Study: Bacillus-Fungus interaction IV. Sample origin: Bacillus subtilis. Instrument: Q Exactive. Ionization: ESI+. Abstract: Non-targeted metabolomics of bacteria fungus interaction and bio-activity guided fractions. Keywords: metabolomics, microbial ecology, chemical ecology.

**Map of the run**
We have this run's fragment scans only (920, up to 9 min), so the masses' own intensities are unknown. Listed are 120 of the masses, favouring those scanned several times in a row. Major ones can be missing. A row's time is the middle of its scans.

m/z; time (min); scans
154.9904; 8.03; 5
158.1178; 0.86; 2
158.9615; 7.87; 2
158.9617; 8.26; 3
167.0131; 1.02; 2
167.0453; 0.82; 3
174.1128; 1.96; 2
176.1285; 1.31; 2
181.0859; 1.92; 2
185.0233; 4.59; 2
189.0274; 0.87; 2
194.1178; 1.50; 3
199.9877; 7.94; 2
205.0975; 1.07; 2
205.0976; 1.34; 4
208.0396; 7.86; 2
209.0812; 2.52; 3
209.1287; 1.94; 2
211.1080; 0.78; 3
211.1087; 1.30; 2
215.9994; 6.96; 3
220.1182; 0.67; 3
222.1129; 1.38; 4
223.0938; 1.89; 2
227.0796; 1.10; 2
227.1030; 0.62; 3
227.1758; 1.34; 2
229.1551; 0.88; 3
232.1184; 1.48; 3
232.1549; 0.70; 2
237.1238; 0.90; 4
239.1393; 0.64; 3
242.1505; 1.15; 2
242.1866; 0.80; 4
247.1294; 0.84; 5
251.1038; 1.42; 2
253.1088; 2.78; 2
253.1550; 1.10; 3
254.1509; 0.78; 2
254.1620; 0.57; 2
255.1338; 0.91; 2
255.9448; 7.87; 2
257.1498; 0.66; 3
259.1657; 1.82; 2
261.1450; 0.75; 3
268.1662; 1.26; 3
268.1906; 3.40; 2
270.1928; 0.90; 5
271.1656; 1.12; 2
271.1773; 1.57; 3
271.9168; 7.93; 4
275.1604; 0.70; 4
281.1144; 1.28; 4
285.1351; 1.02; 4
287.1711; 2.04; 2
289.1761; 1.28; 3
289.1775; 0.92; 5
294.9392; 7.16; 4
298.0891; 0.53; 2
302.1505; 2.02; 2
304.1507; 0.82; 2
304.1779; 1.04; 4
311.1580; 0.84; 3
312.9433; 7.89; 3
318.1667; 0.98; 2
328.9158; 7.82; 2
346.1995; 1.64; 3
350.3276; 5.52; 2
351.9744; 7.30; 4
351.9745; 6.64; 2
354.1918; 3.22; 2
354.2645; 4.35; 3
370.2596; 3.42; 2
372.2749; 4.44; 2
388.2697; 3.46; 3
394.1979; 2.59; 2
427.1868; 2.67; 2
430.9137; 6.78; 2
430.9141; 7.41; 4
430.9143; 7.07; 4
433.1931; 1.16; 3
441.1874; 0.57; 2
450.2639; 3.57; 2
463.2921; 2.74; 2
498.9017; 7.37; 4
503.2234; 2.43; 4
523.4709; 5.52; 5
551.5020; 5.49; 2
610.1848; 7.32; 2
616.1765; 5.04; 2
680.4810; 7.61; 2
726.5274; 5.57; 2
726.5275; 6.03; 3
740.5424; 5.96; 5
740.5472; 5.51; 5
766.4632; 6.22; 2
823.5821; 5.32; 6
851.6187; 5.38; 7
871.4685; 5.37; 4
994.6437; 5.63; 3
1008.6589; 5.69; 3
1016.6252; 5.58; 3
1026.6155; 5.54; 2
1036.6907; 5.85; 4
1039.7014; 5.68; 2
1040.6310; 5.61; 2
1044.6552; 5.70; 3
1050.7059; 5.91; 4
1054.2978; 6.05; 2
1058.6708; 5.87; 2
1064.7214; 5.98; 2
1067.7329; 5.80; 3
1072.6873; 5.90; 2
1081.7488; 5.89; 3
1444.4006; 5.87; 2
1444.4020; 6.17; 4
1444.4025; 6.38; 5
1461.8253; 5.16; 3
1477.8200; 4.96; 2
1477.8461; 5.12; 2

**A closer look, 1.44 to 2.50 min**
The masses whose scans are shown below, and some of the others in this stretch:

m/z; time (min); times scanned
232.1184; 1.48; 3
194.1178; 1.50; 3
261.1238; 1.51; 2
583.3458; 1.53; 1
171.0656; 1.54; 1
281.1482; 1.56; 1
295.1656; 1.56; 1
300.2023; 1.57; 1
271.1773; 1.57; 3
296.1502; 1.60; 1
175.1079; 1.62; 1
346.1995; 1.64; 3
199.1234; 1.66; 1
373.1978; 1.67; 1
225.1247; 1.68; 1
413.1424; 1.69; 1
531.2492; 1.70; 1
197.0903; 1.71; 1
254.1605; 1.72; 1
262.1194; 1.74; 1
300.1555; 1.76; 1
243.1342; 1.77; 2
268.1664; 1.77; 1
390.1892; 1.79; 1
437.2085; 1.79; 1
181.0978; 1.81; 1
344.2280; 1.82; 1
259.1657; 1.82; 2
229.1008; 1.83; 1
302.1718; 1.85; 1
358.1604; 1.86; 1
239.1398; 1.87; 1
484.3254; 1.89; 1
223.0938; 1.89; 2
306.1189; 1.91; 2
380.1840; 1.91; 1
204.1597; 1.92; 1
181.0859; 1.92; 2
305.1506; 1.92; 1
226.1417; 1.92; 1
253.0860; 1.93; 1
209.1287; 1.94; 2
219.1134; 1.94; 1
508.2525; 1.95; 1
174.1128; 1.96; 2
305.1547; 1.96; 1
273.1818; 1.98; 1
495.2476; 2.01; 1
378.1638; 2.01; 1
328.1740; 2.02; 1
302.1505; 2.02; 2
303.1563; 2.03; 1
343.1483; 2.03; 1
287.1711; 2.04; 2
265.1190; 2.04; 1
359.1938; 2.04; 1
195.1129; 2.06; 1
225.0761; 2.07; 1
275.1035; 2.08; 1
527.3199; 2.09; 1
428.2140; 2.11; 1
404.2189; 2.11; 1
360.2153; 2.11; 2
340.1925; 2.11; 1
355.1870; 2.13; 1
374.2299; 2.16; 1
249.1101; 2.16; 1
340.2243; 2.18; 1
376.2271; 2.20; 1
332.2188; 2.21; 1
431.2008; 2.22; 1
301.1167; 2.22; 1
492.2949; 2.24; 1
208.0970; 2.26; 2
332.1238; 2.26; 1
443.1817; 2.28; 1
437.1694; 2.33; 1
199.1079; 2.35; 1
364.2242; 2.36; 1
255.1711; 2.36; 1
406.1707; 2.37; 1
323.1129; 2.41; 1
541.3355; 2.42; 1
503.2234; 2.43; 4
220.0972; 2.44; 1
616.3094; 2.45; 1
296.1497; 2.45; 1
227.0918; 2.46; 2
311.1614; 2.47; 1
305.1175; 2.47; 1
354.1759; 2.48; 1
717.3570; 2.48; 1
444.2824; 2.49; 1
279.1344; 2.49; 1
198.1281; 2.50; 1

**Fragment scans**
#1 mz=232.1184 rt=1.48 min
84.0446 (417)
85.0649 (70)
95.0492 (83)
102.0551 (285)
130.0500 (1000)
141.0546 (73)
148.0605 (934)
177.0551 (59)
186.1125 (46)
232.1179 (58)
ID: Likely formula C10H17NO5 ([M+H]+, ion C10H18NO5+). (p = 0.98). Likely class: Carboxylic acids and derivatives.
Structure candidates for C10H17NO5 [M+H]+, most likely first: 0.14 CC(C)CC(=O)NC(CCC(=O)O)C(=O)O; 0.04 Glu-C5:0, CCCCC(=O)NC(CCC(=O)O)C(=O)O (in silico); 0.82 not listed
Annotated peaks: 84.0446 = C4H6NO+; 85.0649 = C5H9O+; 95.0492 = C6H7O+; 102.0551 = C4H8NO2+; 130.0500 = C5H8NO3+; 141.0546 = C7H9O3+ (loss of C3H9NO2); 148.0605 = C5H10NO4+ (loss of C5H8O); 186.1125 = C9H16NO3+ (loss of CH2O2); 232.1179 = precursor

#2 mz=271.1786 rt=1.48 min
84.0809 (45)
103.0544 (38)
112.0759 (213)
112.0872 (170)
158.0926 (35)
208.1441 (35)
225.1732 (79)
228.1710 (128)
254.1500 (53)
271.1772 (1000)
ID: Ion formula probably C12H23N4O3+. (p = 0.79).
Annotated peaks: 84.0809 = C5H10N+; 103.0544 = C8H7+; 112.0759 = C6H10NO+; 112.0872 = C5H10N3+; 158.0926 = C6H12N3O2+; 208.1441 = C11H18N3O+ (loss of CH5NO2); 228.1710 = C11H22N3O2+ (loss of HNCO); 254.1500 = C12H20N3O3+ (loss of NH3); 271.1772 = precursor

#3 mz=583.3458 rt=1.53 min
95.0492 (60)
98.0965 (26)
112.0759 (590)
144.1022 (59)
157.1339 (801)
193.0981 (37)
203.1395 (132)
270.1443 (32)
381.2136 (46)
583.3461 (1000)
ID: Low-mass fragments fit 157.1339 C8H17N2O+, 144.1022 C7H14NO2+, 112.0759 C6H10NO+, 95.0492 C6H7O+. Tentative formulas, best first: C27H47N6O8+ 0.23.

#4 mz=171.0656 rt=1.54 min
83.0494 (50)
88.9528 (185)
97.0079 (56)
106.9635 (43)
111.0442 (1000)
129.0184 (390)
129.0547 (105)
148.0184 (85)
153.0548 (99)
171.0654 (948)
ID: Likely formula C8H10O4 ([M+H]+, ion C8H11O4+). (p = 0.94).
Structure candidates for C8H10O4 [M+H]+, most likely first: 0.14 3-acetyl-6-methyloxane-2,4-dione, CC(=O)C1C(=O)CC(C)OC1=O; 0.86 not listed
Annotated peaks: 83.0494 = C5H7O+ (loss of C3H4O3); 111.0442 = C6H7O2+ (loss of C2H4O2); 129.0184 = C5H5O4+ (loss of C3H6); 129.0547 = C6H9O3+ (loss of C2H2O); 153.0548 = C8H9O3+ (loss of H2O); 171.0654 = precursor

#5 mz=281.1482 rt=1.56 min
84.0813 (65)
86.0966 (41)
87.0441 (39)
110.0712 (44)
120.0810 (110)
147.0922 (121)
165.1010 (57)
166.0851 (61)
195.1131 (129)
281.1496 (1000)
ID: Low-mass fragments fit 147.0922 C9H11N2+, 120.0810 C8H10N+, 110.0712 C5H8N3+, 87.0441 C4H7O2+, 86.0966 C5H12N+, 84.0813 C5H10N+. Possible markers: 120.0810 (phenylalanine immonium), 110.0712 (histidine immonium), 86.0966 (leucine or isoleucine immonium).

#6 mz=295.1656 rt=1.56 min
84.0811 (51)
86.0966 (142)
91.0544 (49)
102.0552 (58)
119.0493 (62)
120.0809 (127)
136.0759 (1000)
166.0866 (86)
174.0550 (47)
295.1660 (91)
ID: [M+H]+ of C15H22N2O4. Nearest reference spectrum H-Tyr-Leu-OH, CC(C)CC(NC(=O)C(N)Cc1ccc(O)cc1)C(=O)O; the fit is partial, so an isomer is as likely. Belongs to Carboxylic acids and derivatives.
Annotated peaks: 84.0811 = C5H10N+; 86.0966 = C5H12N+; 91.0544 = C7H7+; 119.0493 = C8H7O+; 120.0809 = C8H10N+; 136.0759 = C8H10NO+; 166.0866 = C9H12NO2+; 295.1660 = precursor

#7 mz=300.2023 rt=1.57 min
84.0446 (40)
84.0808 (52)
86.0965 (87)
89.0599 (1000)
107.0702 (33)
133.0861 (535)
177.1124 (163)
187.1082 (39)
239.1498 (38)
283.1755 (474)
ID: [M+NH4]+ of C12H26O7: Hexaethylene glycol, OCCOCCOCCOCCOCCOCCO. (p = 0.92). Likely class: Organooxygen compounds.
Structure candidates for C12H26O7 [M+NH4]+, most likely first: 0.92 Hexaethylene glycol, OCCOCCOCCOCCOCCOCCO; 0.08 not listed
Annotated peaks: 89.0599 = C4H9O2+; 133.0861 = C6H13O3+; 283.1755 = C12H27O7+ (loss of NH3)

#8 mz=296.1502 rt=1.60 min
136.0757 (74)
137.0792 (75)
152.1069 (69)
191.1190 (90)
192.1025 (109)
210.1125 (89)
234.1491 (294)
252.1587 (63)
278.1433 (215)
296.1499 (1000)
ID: Likely formula C15H21NO5 ([M+H]+, ion C15H22NO5+). (p = 0.77).
Annotated peaks: 136.0757 = C8H10NO+; 152.1069 = C9H14NO+; 192.1025 = C11H14NO2+; 210.1125 = C11H16NO3+ (loss of C4H6O2); 234.1491 = C14H20NO2+ (loss of CH2O3); 252.1587 = C14H22NO3+ (loss of CO2); 296.1499 = precursor

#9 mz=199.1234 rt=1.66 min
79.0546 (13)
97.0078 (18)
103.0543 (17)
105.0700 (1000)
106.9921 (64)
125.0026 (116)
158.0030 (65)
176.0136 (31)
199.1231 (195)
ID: Composition C13H15N2+; not identified further. (p = 0.99).
Structure candidates, most likely first: 0.45 1-[(3-methylphenyl)methyl]pyridin-1-ium-2-amine, Cc1cccc(C[n+]2ccccc2N)c1 as [M]+; 0.12 1-[(3-methylphenyl)methyl]pyridin-4-imine, Cc1cccc(Cn2ccc(=N)cc2)c1 as [M+H]+; 0.08 1-[(2-methylphenyl)methyl]pyridin-4-imine, Cc1ccccc1Cn1ccc(=N)cc1 as [M+H]+; 0.35 not listed
Annotated peaks: 105.0700 = C8H9+ (loss of C5H6N2); 199.1231 = precursor

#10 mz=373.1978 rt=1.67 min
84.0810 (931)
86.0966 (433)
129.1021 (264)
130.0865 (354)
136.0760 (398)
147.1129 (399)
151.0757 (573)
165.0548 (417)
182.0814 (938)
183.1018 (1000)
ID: Ion formula probably C17H29N2O7+. This ion alone may not settle the call. (p = 0.65).
Annotated peaks: 84.0810 = C5H10N+; 86.0966 = C5H12N+; 129.1021 = C6H13N2O+; 130.0865 = C6H12NO2+; 136.0760 = C8H10NO+; 147.1129 = C6H15N2O2+; 151.0757 = C9H11O2+; 165.0548 = C9H9O3+; 182.0814 = C9H12NO3+; 183.1018 = C10H15O3+

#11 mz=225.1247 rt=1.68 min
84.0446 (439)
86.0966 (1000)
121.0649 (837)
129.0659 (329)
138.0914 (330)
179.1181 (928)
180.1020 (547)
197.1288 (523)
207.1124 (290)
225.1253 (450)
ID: Likely formula C11H16N2O3 ([M+H]+, ion C11H17N2O3+). (p = 0.73).
Annotated peaks: 84.0446 = C4H6NO+; 86.0966 = C5H12N+; 121.0649 = C8H9O+; 129.0659 = C5H9N2O2+ (loss of C6H8O); 138.0914 = C8H12NO+ (loss of C3H5NO2); 179.1181 = C10H15N2O+ (loss of CH2O2); 180.1020 = C10H14NO2+ (loss of CH3NO); 197.1288 = C10H17N2O2+ (loss of CO); 207.1124 = C11H15N2O2+ (loss of H2O); 225.1253 = precursor

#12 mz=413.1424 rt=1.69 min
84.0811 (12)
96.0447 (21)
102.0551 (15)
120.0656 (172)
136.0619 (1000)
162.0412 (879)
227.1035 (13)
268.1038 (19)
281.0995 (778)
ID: Putatively N6-Threonylcarbamoyladenosine (C15H20N6O8, [M+H]+): CC(O)C(NC(=O)Nc1ncnc2c1ncn2C1OC(CO)C(O)C1O)C(=O)O. Belongs to Purine nucleosides.
Annotated peaks: 102.0551 = C4H8NO2+; 120.0656 = C4H10NO3+; 136.0619 = C5H6N5+ protonated adenine; 162.0412 = C6H4N5O+; 281.0995 = C10H13N6O4+

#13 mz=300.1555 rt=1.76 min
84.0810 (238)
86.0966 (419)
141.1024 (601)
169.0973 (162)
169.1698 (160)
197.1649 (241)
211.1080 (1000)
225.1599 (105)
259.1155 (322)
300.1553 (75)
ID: Likely formula C13H21N3O5 ([M+H]+, ion C13H22N3O5+). (p = 0.82). Likely class: Carboxylic acids and derivatives.
Annotated peaks: 84.0810 = C5H10N+; 86.0966 = C5H12N+; 141.1024 = C7H13N2O+; 169.0973 = C8H13N2O2+; 169.1698 = C10H21N2+; 197.1649 = C11H21N2O+; 211.1080 = C10H15N2O3+ (loss of C3H7NO2); 225.1599 = C12H21N2O2+ (loss of CHNO3); 259.1155 = C10H17N3O5+•; 300.1553 = precursor

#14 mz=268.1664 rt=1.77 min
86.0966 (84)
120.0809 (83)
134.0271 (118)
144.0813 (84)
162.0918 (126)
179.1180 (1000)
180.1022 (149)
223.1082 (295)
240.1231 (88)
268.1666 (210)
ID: Ion formula probably C13H22N3O3+. (p = 0.81).
Annotated peaks: 86.0966 = C5H12N+; 120.0809 = C8H10N+; 144.0813 = C10H10N+; 162.0918 = C10H12NO+; 179.1180 = C10H15N2O+ (loss of C3H7NO2); 180.1022 = C10H14NO2+ (loss of C3H8N2O); 223.1082 = C11H15N2O3+ (loss of C2H7N); 268.1666 = precursor

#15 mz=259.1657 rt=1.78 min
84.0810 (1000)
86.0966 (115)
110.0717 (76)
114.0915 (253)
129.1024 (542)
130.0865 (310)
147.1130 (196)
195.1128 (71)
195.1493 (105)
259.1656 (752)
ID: Level 3: related to the [M+H]+ ion of a known compound, CCCC=CC(=O)NC(CCCCN)C(=O)O, with +O (+15.9949 Da). 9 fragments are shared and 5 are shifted. That gives C12H22N2O4 ([M+H]+). The formula is firmer than the structure.
Annotated peaks: 84.0810 = C5H10N+; 86.0966 = C5H12N+; 114.0915 = C6H12NO+; 129.1024 = C6H13N2O+; 130.0865 = C6H12NO2+; 147.1130 = C6H15N2O2+; 259.1656 = precursor

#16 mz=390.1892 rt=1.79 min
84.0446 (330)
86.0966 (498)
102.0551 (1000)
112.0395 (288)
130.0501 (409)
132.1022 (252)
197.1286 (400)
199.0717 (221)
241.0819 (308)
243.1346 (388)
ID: Likely formula C16H27N3O8 ([M+H]+, ion C16H28N3O8+). (p = 0.97).
Annotated peaks: 84.0446 = C4H6NO+; 86.0966 = C5H12N+; 102.0551 = C4H8NO2+; 112.0395 = C5H6NO2+; 130.0501 = C5H8NO3+; 132.1022 = C6H14NO2+; 197.1286 = C10H17N2O2+; 199.0717 = C8H11N2O4+; 241.0819 = C10H13N2O5+; 243.1346 = C11H19N2O4+

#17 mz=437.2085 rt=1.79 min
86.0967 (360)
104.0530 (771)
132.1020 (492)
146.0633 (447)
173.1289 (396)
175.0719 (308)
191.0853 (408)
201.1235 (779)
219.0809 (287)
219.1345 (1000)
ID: Low-mass fragments fit 173.1289 C8H17N2O2+, 132.1020 C6H14NO2+, 86.0967 C5H12N+. Possible markers: 86.0967 (leucine or isoleucine immonium).

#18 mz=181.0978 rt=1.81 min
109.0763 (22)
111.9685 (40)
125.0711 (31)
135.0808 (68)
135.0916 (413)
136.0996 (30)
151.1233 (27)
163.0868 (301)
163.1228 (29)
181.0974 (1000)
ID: Composition C9H13N2O2+; not identified further. (p = 0.99).
Annotated peaks: 109.0763 = C6H9N2+ (loss of C3H4O2); 125.0711 = C6H9N2O+ (loss of C3H4O); 135.0916 = C8H11N2+ (loss of CH2O2); 163.0868 = C9H11N2O+ (loss of H2O); 181.0974 = precursor

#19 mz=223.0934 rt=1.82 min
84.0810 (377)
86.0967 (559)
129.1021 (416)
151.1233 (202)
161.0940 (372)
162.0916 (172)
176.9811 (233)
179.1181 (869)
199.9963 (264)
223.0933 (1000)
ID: Unassigned.

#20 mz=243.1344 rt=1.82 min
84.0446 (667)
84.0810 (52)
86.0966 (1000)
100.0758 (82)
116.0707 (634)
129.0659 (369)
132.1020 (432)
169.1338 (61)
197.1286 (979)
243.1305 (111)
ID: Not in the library, but it fragments like Pyroglutamylvaline (CC(C)C(NC(=O)C1CCC(=O)N1)C(=O)O) offset by +14.0157 = +CH2. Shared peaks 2, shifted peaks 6. Likely C11H18N2O4, observed as [M+H]+. Most simply one more CH2 (methylated form or homolog), position undetermined. The scaffold is a hypothesis.
Annotated peaks: 84.0446 = C4H6NO+; 84.0810 = C5H10N+; 86.0966 = C5H12N+; 100.0758 = C5H10NO+; 116.0707 = C5H10NO2+; 129.0659 = C5H9N2O2+; 132.1020 = C6H14NO2+; 169.1338 = C9H17N2O+ (loss of C2H2O3); 197.1286 = C10H17N2O2+ (loss of CH2O2)

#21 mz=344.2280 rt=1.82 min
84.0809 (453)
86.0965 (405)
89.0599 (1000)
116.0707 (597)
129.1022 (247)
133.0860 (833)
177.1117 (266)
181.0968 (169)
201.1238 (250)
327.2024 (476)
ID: Composition C14H34NO8+; not identified further. (p = 0.99). Likely class: Organooxygen compounds.
Annotated peaks: 89.0599 = C4H9O2+; 133.0860 = C6H13O3+; 177.1117 = C8H17O4+; 327.2024 = C14H31O8+ (loss of NH3)

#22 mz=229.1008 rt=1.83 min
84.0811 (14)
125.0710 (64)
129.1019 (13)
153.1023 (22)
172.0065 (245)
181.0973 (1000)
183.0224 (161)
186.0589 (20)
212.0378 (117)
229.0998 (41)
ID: Likely formula C10H16N2O2S ([M+H]+, ion C10H17N2O2S+). (p = 0.97).
Structure candidates for C10H16N2O2S [M+H]+, most likely first: 0.34 cyclo(methionylpropyl), CSCCC1NC(=O)C2CCCN2C1=O; 0.66 not listed
Annotated peaks: 125.0710 = C6H9N2O+; 181.0973 = C9H13N2O2+ (loss of CH4S); 229.0998 = precursor

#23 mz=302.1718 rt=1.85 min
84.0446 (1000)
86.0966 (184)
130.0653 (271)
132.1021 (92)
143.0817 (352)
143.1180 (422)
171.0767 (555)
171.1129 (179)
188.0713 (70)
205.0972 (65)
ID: Likely formula C13H23N3O5 ([M+H]+, ion C13H24N3O5+). (p = 0.96). Likely class: Carboxylic acids and derivatives.
Annotated peaks: 84.0446 = C4H6NO+; 86.0966 = C5H12N+; 130.0653 = C9H8N+; 132.1021 = C6H14NO2+; 143.0817 = C6H11N2O2+; 143.1180 = C7H15N2O+; 171.0767 = C7H11N2O3+; 171.1129 = C8H15N2O2+; 188.0713 = C11H10NO2+; 205.0972 = C11H13N2O2+

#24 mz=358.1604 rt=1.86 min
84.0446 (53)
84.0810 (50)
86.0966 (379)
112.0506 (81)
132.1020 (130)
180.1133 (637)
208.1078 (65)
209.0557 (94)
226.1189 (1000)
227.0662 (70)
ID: Likely formula C15H23N3O7 ([M+H]+, ion C15H24N3O7+). (p = 0.97).
Annotated peaks: 84.0446 = C4H6NO+; 84.0810 = C5H10N+; 86.0966 = C5H12N+; 112.0506 = C4H6N3O+; 132.1020 = C6H14NO2+; 180.1133 = C9H14N3O+; 208.1078 = C10H14N3O2+; 209.0557 = C9H9N2O4+; 226.1189 = C10H16N3O3+; 227.0662 = C9H11N2O5+

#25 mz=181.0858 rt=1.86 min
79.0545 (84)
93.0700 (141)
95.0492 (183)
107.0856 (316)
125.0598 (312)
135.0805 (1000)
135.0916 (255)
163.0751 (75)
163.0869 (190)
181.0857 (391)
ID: Composition C10H13O3+; not identified further. (p = 0.99).
Annotated peaks: 79.0545 = C6H7+; 93.0700 = C7H9+ (loss of C3H4O3); 95.0492 = C6H7O+ (loss of C4H6O2); 107.0856 = C8H11+ (loss of C2H2O3); 125.0598 = C7H9O2+ (loss of C3H4O); 135.0805 = C9H11O+ (loss of CH2O2); 163.0751 = C10H11O2+ (loss of H2O); 181.0857 = precursor

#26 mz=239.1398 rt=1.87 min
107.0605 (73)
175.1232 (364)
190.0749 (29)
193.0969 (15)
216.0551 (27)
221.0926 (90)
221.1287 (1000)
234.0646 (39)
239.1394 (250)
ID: Likely formula C12H18N2O3 ([M+H]+, ion C12H19N2O3+). (p = 0.97).
Annotated peaks: 107.0605 = C6H7N2+; 175.1232 = C11H15N2+ (loss of CH2O2 + H2O); 221.1287 = C12H17N2O2+ (loss of H2O); 239.1394 = precursor

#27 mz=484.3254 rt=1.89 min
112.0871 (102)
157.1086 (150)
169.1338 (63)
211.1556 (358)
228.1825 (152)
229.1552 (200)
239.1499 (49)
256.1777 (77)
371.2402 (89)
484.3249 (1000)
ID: Likely formula C22H41N7O5 ([M+H]+, ion C22H42N7O5+). (p = 0.99).
Structure candidates for C22H41N7O5 [M+H]+, most likely first: 0.08 CCC(C)C(NC(=O)C1CCCN1C(=O)C(NC(=O)C(N)CCCNC(=N)N)C(C)C)C(=O)O (in silico); 0.07 CC(C)CC(NC(=O)C1CCCN1C(=O)C(NC(=O)C(N)CCCNC(=N)N)C(C)C)C(=O)O (in silico); 0.85 not listed
Annotated peaks: 112.0871 = C5H10N3+; 157.1086 = C6H13N4O+; 169.1338 = C9H17N2O+; 211.1556 = C10H19N4O+; 228.1825 = C10H22N5O+; 229.1552 = C11H21N2O3+; 239.1499 = C11H19N4O2+; 256.1777 = C11H22N5O2+; 371.2402 = C16H31N6O4+; 484.3249 = precursor

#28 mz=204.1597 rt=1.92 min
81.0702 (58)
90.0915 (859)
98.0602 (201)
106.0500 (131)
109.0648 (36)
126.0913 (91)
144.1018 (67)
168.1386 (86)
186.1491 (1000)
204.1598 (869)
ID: Likely formula C10H21NO3 ([M+H]+, ion C10H22NO3+). (p = 0.99).
Structure candidates for C10H21NO3 [M+H]+, most likely first: 0.06 6-hydroxy-N-(4-hydroxybutyl)hexanamide, O=C(CCCCCO)NCCCCO; 0.05 CCCC(O)CC(=O)NCCCCO (in silico); 0.89 not listed
Annotated peaks: 81.0702 = C6H9+; 90.0915 = C4H12NO+; 98.0602 = C5H8NO+; 106.0500 = C3H8NO3+ (loss of C7H14); 126.0913 = C7H12NO+; 144.1018 = C7H14NO2+ (loss of C3H8O); 168.1386 = C10H18NO+ (loss of 2 H2O); 186.1491 = C10H20NO2+ (loss of H2O); 204.1598 = precursor

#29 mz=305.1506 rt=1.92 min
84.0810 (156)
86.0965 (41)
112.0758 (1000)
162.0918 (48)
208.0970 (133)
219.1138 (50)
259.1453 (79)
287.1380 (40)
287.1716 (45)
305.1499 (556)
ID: Likely formula C16H20N2O4 ([M+H]+, ion C16H21N2O4+). (p = 0.94). Likely class: Carboxylic acids and derivatives.
Structure candidates for C16H20N2O4 [M+H]+, most likely first: 0.23 CC(=O)N1CCCC1C(=O)NC(Cc1ccccc1)C(=O)O; 0.04 CC(=O)NC(Cc1ccccc1)C(=O)N1CCCC1C(=O)O; 0.73 not listed
Annotated peaks: 84.0810 = C5H10N+; 86.0965 = C5H12N+; 112.0758 = C6H10NO+; 162.0918 = C10H12NO+; 208.0970 = C11H14NO3+ (loss of C5H7NO); 219.1138 = C12H15N2O2+ (loss of C4H6O2); 259.1453 = C15H19N2O2+ (loss of CH2O2); 305.1499 = precursor

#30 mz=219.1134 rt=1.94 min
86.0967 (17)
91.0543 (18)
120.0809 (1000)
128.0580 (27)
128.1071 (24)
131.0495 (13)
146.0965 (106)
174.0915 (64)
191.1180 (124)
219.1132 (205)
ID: Composition C12H15N2O2+; not identified further. (p = 1.00). Likely class: Carboxylic acids and derivatives.
Annotated peaks: 120.0809 = C8H10N+ (loss of C4H5NO2); 146.0965 = C10H12N+ (loss of C2H3NO2); 174.0915 = C11H12NO+ (loss of CH3NO); 191.1180 = C11H15N2O+ (loss of CO); 219.1132 = precursor

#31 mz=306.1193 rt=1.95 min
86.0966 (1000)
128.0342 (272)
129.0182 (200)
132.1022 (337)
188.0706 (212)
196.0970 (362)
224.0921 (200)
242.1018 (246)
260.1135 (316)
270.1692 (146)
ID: Likely formula C12H19NO8 ([M+H]+, ion C12H20NO8+). (p = 0.95). Likely class: Carboxylic acids and derivatives.
Structure candidates for C12H19NO8 [M+H]+, most likely first: 0.09 CCC(C)C(NC(=O)CC(O)(CC(=O)O)C(=O)O)C(=O)O (in silico); 0.06 CCC(C)C(NC(=O)C(O)(CC(=O)O)CC(=O)O)C(=O)O (in silico); 0.85 not listed
Annotated peaks: 86.0966 = C5H12N+; 128.0342 = C5H6NO3+; 129.0182 = C5H5O4+; 132.1022 = C6H14NO2+; 188.0706 = C11H10NO2+; 196.0970 = C10H14NO3+; 224.0921 = C11H14NO4+; 242.1018 = C11H16NO5+ (loss of CH2O2 + H2O); 260.1135 = C11H18NO6+ (loss of CH2O2)

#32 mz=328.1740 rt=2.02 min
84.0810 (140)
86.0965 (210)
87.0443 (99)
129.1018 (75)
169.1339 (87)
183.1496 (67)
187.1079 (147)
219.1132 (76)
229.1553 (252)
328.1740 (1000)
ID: Ion formula probably C14H27NNaO6+. This ion alone may not settle the call.

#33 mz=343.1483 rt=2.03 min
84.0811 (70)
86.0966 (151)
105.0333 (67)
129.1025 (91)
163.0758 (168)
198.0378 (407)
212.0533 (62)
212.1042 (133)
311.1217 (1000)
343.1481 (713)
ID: Ion formula probably C13H24N2NaO7+. This ion alone may not settle the call. (p = 0.63).
Annotated peaks: 84.0811 = C5H10N+; 86.0966 = C5H12N+; 105.0333 = C7H5O+; 129.1025 = C6H13N2O+; 163.0758 = C10H11O2+; 198.0378 = C6H9NNaO5+; 212.0533 = C7H11NNaO5+; 311.1217 = C12H20N2NaO6+ (loss of CH4O); 343.1481 = precursor

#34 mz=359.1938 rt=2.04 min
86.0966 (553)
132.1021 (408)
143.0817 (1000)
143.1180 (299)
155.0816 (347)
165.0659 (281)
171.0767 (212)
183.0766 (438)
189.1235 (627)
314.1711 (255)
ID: Precursor loses CH3NO to 314.1711. Tentative formulas, best first: C15H27N4O6+ 0.62. If right, neutral C15H26N4O6, [M+H]+. Assuming C15H27N4O6+: peaks explained: 314.1711 C14H24N3O5+, 189.1235 C8H17N2O3+, 183.0766 C8H11N2O3+, 171.0767 C7H11N2O3+, 165.0659 C8H9N2O2+, 155.0816 C7H11N2O2+, 143.1180 C7H15N2O+, 143.0817 C6H11N2O2+, 132.1021 C6H14NO2+, 86.0966 C5H12N+.

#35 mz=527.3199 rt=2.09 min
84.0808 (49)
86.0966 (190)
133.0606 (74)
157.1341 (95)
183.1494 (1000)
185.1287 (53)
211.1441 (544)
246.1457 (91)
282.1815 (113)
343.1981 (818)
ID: Ion formula probably C24H43N6O7+. (p = 0.79).
Structure candidates for C24H42N6O7 [M+H]+, most likely first: 0.16 CC(C)CC(NC(=O)CNC(=O)C(CC(C)C)NC(=O)C1CCCN1)C(=O)NC(C)C(=O)NCC(=O)O; 0.06 CC(C)CC(NC(=O)CNC(=O)C(CC(C)C)NC(=O)C1CCCN1)C(=O)NCC(=O)NC(C)C(=O)O; 0.05 CC(C)CC(NC(=O)C1CCCN1)C(=O)NC(C)C(=O)NCC(=O)NC(C(=O)NC(C)C(=O)O)C(C)C; 0.04 CCC(C)C(NC(=O)C(C)NC(=O)C(CC(C)C)NC(=O)C1CCCN1)C(=O)NC(CC(N)=O)C(=O)O (in silico); 0.03 CCC(C)C(NC(=O)C(CC(=O)O)NC(=O)C(C)NC(=O)C(CC(C)C)NC(=O)C1CCCN1)C(N)=O (in silico); 0.66 not listed
Annotated peaks: 84.0808 = C5H10N+; 86.0966 = C5H12N+; 133.0606 = C4H9N2O3+; 157.1341 = C8H17N2O+; 183.1494 = C10H19N2O+; 185.1287 = C9H17N2O2+; 211.1441 = C11H19N2O2+; 246.1457 = C10H20N3O4+; 282.1815 = C14H24N3O3+; 343.1981 = C15H27N4O5+

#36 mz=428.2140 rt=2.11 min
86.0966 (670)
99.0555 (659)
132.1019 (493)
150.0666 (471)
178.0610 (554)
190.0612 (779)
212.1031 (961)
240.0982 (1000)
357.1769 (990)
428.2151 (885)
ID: Tentative formulas, best first: C18H30N5O7+ 0.57. If right, neutral C18H29N5O7, [M+H]+. Assuming C18H30N5O7+: peaks explained: 357.1769 C15H25N4O6+, 240.0982 C10H14N3O4+, 212.1031 C9H14N3O3+, 190.0612 C9H8N3O2+, 178.0610 C8H8N3O2+, 150.0666 C7H8N3O+, 132.1019 C6H14NO2+, 99.0555 C4H7N2O+, 86.0966 C5H12N+.

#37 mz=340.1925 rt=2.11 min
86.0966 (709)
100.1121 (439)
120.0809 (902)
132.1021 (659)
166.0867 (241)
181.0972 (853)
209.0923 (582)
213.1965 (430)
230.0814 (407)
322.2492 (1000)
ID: Ion formula probably C21H26NO3+. (p = 0.50).
Annotated peaks: 86.0966 = C5H12N+; 100.1121 = C6H14N+; 120.0809 = C8H10N+; 132.1021 = C6H14NO2+; 166.0867 = C9H12NO2+; 230.0814 = C13H12NO3+

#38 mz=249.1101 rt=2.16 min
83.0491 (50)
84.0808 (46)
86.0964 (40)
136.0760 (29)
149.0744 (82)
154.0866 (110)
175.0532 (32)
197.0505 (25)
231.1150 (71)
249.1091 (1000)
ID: Low-mass fragments fit 154.0866 C8H12NO2+, 86.0964 C5H12N+, 84.0808 C5H10N+, 83.0491 C5H7O+. Possible markers: 86.0964 (leucine or isoleucine immonium), 84.0808 (lysine or pipecolate immonium).

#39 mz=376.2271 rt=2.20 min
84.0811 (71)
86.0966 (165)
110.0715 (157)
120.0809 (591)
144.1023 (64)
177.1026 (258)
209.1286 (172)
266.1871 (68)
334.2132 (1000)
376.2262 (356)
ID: Low-mass fragments fit 144.1023 C7H14NO2+, 120.0809 C8H10N+, 110.0715 C5H8N3+, 86.0966 C5H12N+, 84.0811 C5H10N+. Possible markers: 120.0809 (phenylalanine immonium), 110.0715 (histidine immonium), 86.0966 (leucine or isoleucine immonium).

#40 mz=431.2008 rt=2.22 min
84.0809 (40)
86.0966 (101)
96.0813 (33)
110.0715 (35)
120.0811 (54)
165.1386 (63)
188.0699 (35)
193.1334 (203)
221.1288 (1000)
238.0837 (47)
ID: Low-mass fragments fit 165.1386 C10H17N2+, 120.0811 C8H10N+, 86.0966 C5H12N+.

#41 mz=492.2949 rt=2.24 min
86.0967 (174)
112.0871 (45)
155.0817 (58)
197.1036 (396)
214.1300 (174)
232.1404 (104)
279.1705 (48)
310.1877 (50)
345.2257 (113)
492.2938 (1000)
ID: Likely formula C23H37N7O5 ([M+H]+, ion C23H38N7O5+). (p = 0.74).
Annotated peaks: 86.0967 = C5H12N+; 112.0871 = C5H10N3+; 155.0817 = C7H11N2O2+; 197.1036 = C8H13N4O2+; 214.1300 = C8H16N5O2+; 232.1404 = C8H18N5O3+; 279.1705 = C15H23N2O3+; 310.1877 = C14H24N5O3+; 345.2257 = C14H29N6O4+; 492.2938 = precursor

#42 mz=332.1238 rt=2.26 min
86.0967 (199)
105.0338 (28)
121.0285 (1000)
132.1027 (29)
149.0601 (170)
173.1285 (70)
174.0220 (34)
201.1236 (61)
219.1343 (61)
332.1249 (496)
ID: Tentative formulas, best first: C16H18N3O5+ 0.81. If right, neutral C16H17N3O5, [M+H]+. Assuming C16H18N3O5+: fragment formulas: 149.0601 C9H9O2+, 121.0285 C7H5O2+, 86.0967 C5H12N+.

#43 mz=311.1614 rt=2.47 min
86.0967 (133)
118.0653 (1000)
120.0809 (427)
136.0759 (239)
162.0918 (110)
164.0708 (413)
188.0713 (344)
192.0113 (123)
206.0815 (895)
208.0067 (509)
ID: Ion formula probably C15H23N2O5+. (p = 0.57).
Annotated peaks: 86.0967 = C5H12N+; 118.0653 = C8H8N+; 120.0809 = C8H10N+; 136.0759 = C8H10NO+; 162.0918 = C10H12NO+; 164.0708 = C9H10NO2+; 206.0815 = C11H12NO3+

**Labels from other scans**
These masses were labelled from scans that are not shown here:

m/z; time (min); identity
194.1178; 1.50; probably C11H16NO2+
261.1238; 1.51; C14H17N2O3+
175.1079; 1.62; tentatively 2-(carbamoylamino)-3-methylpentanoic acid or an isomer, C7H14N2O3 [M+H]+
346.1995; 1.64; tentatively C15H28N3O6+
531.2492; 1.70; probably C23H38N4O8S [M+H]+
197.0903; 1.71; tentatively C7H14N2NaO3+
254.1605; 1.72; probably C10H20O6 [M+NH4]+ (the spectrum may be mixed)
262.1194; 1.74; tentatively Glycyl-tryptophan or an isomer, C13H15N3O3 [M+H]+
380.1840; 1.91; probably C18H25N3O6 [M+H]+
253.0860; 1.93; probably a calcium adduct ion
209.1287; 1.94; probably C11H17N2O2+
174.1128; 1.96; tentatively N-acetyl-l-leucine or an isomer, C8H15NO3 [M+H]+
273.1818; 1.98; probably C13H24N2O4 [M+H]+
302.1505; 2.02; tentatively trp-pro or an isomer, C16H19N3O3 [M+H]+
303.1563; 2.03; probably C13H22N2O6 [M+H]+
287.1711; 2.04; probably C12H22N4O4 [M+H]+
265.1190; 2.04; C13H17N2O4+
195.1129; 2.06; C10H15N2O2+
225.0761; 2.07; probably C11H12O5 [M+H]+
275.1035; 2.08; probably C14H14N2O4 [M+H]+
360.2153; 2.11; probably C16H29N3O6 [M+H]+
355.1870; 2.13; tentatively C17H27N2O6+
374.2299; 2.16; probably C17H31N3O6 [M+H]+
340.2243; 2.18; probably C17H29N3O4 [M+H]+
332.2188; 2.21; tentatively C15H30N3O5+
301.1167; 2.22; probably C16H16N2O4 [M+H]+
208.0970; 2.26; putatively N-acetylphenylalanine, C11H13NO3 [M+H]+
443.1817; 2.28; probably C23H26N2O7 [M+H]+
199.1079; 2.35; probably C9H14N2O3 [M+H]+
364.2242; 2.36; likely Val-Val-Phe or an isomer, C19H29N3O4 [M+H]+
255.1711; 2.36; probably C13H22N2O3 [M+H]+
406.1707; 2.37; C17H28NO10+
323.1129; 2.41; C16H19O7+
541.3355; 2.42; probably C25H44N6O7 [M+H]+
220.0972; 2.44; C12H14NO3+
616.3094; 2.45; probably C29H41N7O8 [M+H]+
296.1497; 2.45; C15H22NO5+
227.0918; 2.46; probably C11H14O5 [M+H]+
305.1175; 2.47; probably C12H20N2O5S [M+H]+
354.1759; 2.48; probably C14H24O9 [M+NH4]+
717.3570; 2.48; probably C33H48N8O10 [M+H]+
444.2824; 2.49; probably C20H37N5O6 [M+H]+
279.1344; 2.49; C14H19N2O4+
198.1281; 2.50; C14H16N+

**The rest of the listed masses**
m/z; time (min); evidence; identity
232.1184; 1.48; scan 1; probably C10H17NO5 [M+H]+
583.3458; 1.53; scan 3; no label
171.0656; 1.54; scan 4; probably C8H10O4 [M+H]+
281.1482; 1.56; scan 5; no label
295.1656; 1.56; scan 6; tentatively H-Tyr-Leu-OH or an isomer, C15H22N2O4 [M+H]+
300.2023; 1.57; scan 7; Hexaethylene glycol, C12H26O7 [M+NH4]+, usually a lab contaminant
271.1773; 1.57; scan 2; tentatively C12H23N4O3+
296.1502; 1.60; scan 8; probably C15H21NO5 [M+H]+
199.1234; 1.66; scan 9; C13H15N2+
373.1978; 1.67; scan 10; tentatively C17H29N2O7+
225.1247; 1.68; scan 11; probably C11H16N2O3 [M+H]+
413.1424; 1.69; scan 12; putatively N6-Threonylcarbamoyladenosine, C15H20N6O8 [M+H]+
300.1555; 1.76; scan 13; probably C13H21N3O5 [M+H]+
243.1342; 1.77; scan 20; probably C11H18N2O4 [M+H]+
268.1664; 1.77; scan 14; tentatively C13H22N3O3+
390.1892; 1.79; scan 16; probably C16H27N3O8 [M+H]+
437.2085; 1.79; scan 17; no label
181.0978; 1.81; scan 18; C9H13N2O2+
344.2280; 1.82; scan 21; C14H34NO8+
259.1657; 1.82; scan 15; probably C12H22N2O4 [M+H]+
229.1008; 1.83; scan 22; probably C10H16N2O2S [M+H]+
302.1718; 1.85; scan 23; probably C13H23N3O5 [M+H]+
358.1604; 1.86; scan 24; probably C15H23N3O7 [M+H]+
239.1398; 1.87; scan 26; probably C12H18N2O3 [M+H]+
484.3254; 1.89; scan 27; probably C22H41N7O5 [M+H]+
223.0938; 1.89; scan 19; no label
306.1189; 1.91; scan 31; probably C12H19NO8 [M+H]+
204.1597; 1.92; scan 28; probably C10H21NO3 [M+H]+
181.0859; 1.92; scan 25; C10H13O3+
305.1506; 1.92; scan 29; probably C16H20N2O4 [M+H]+
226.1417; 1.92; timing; probably [M+Na]+ of the molecule that gives 204.1597 (C10H21NO3)
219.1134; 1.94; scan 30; C12H15N2O2+
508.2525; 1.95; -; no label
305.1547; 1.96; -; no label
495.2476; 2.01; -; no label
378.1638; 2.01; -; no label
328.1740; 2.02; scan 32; tentatively C14H27NNaO6+
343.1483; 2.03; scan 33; tentatively C13H24N2NaO7+
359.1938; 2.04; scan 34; no label
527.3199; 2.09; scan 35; tentatively C24H43N6O7+
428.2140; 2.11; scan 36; no label
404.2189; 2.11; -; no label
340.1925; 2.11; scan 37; tentatively C21H26NO3+
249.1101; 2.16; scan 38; no label
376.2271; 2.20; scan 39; no label
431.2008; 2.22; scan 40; no label
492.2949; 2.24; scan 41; probably C23H37N7O5 [M+H]+
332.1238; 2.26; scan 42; no label
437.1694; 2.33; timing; probably [2M+Na]+ of the molecule that gives 208.0970 (putatively N-acetylphenylalanine)
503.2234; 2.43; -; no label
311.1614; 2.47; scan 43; tentatively C15H23N2O5+

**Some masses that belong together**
- At 1.92 min, 2 masses probably come from one molecule, C10H21NO3: 204.1597 [M+H]+ and 226.1417 [M+Na]+.
- At 2.26 min, 2 masses probably come from one molecule, putatively N-acetylphenylalanine (C11H13NO3): 208.0970 [M+H]+ and 437.1694 [2M+Na]+.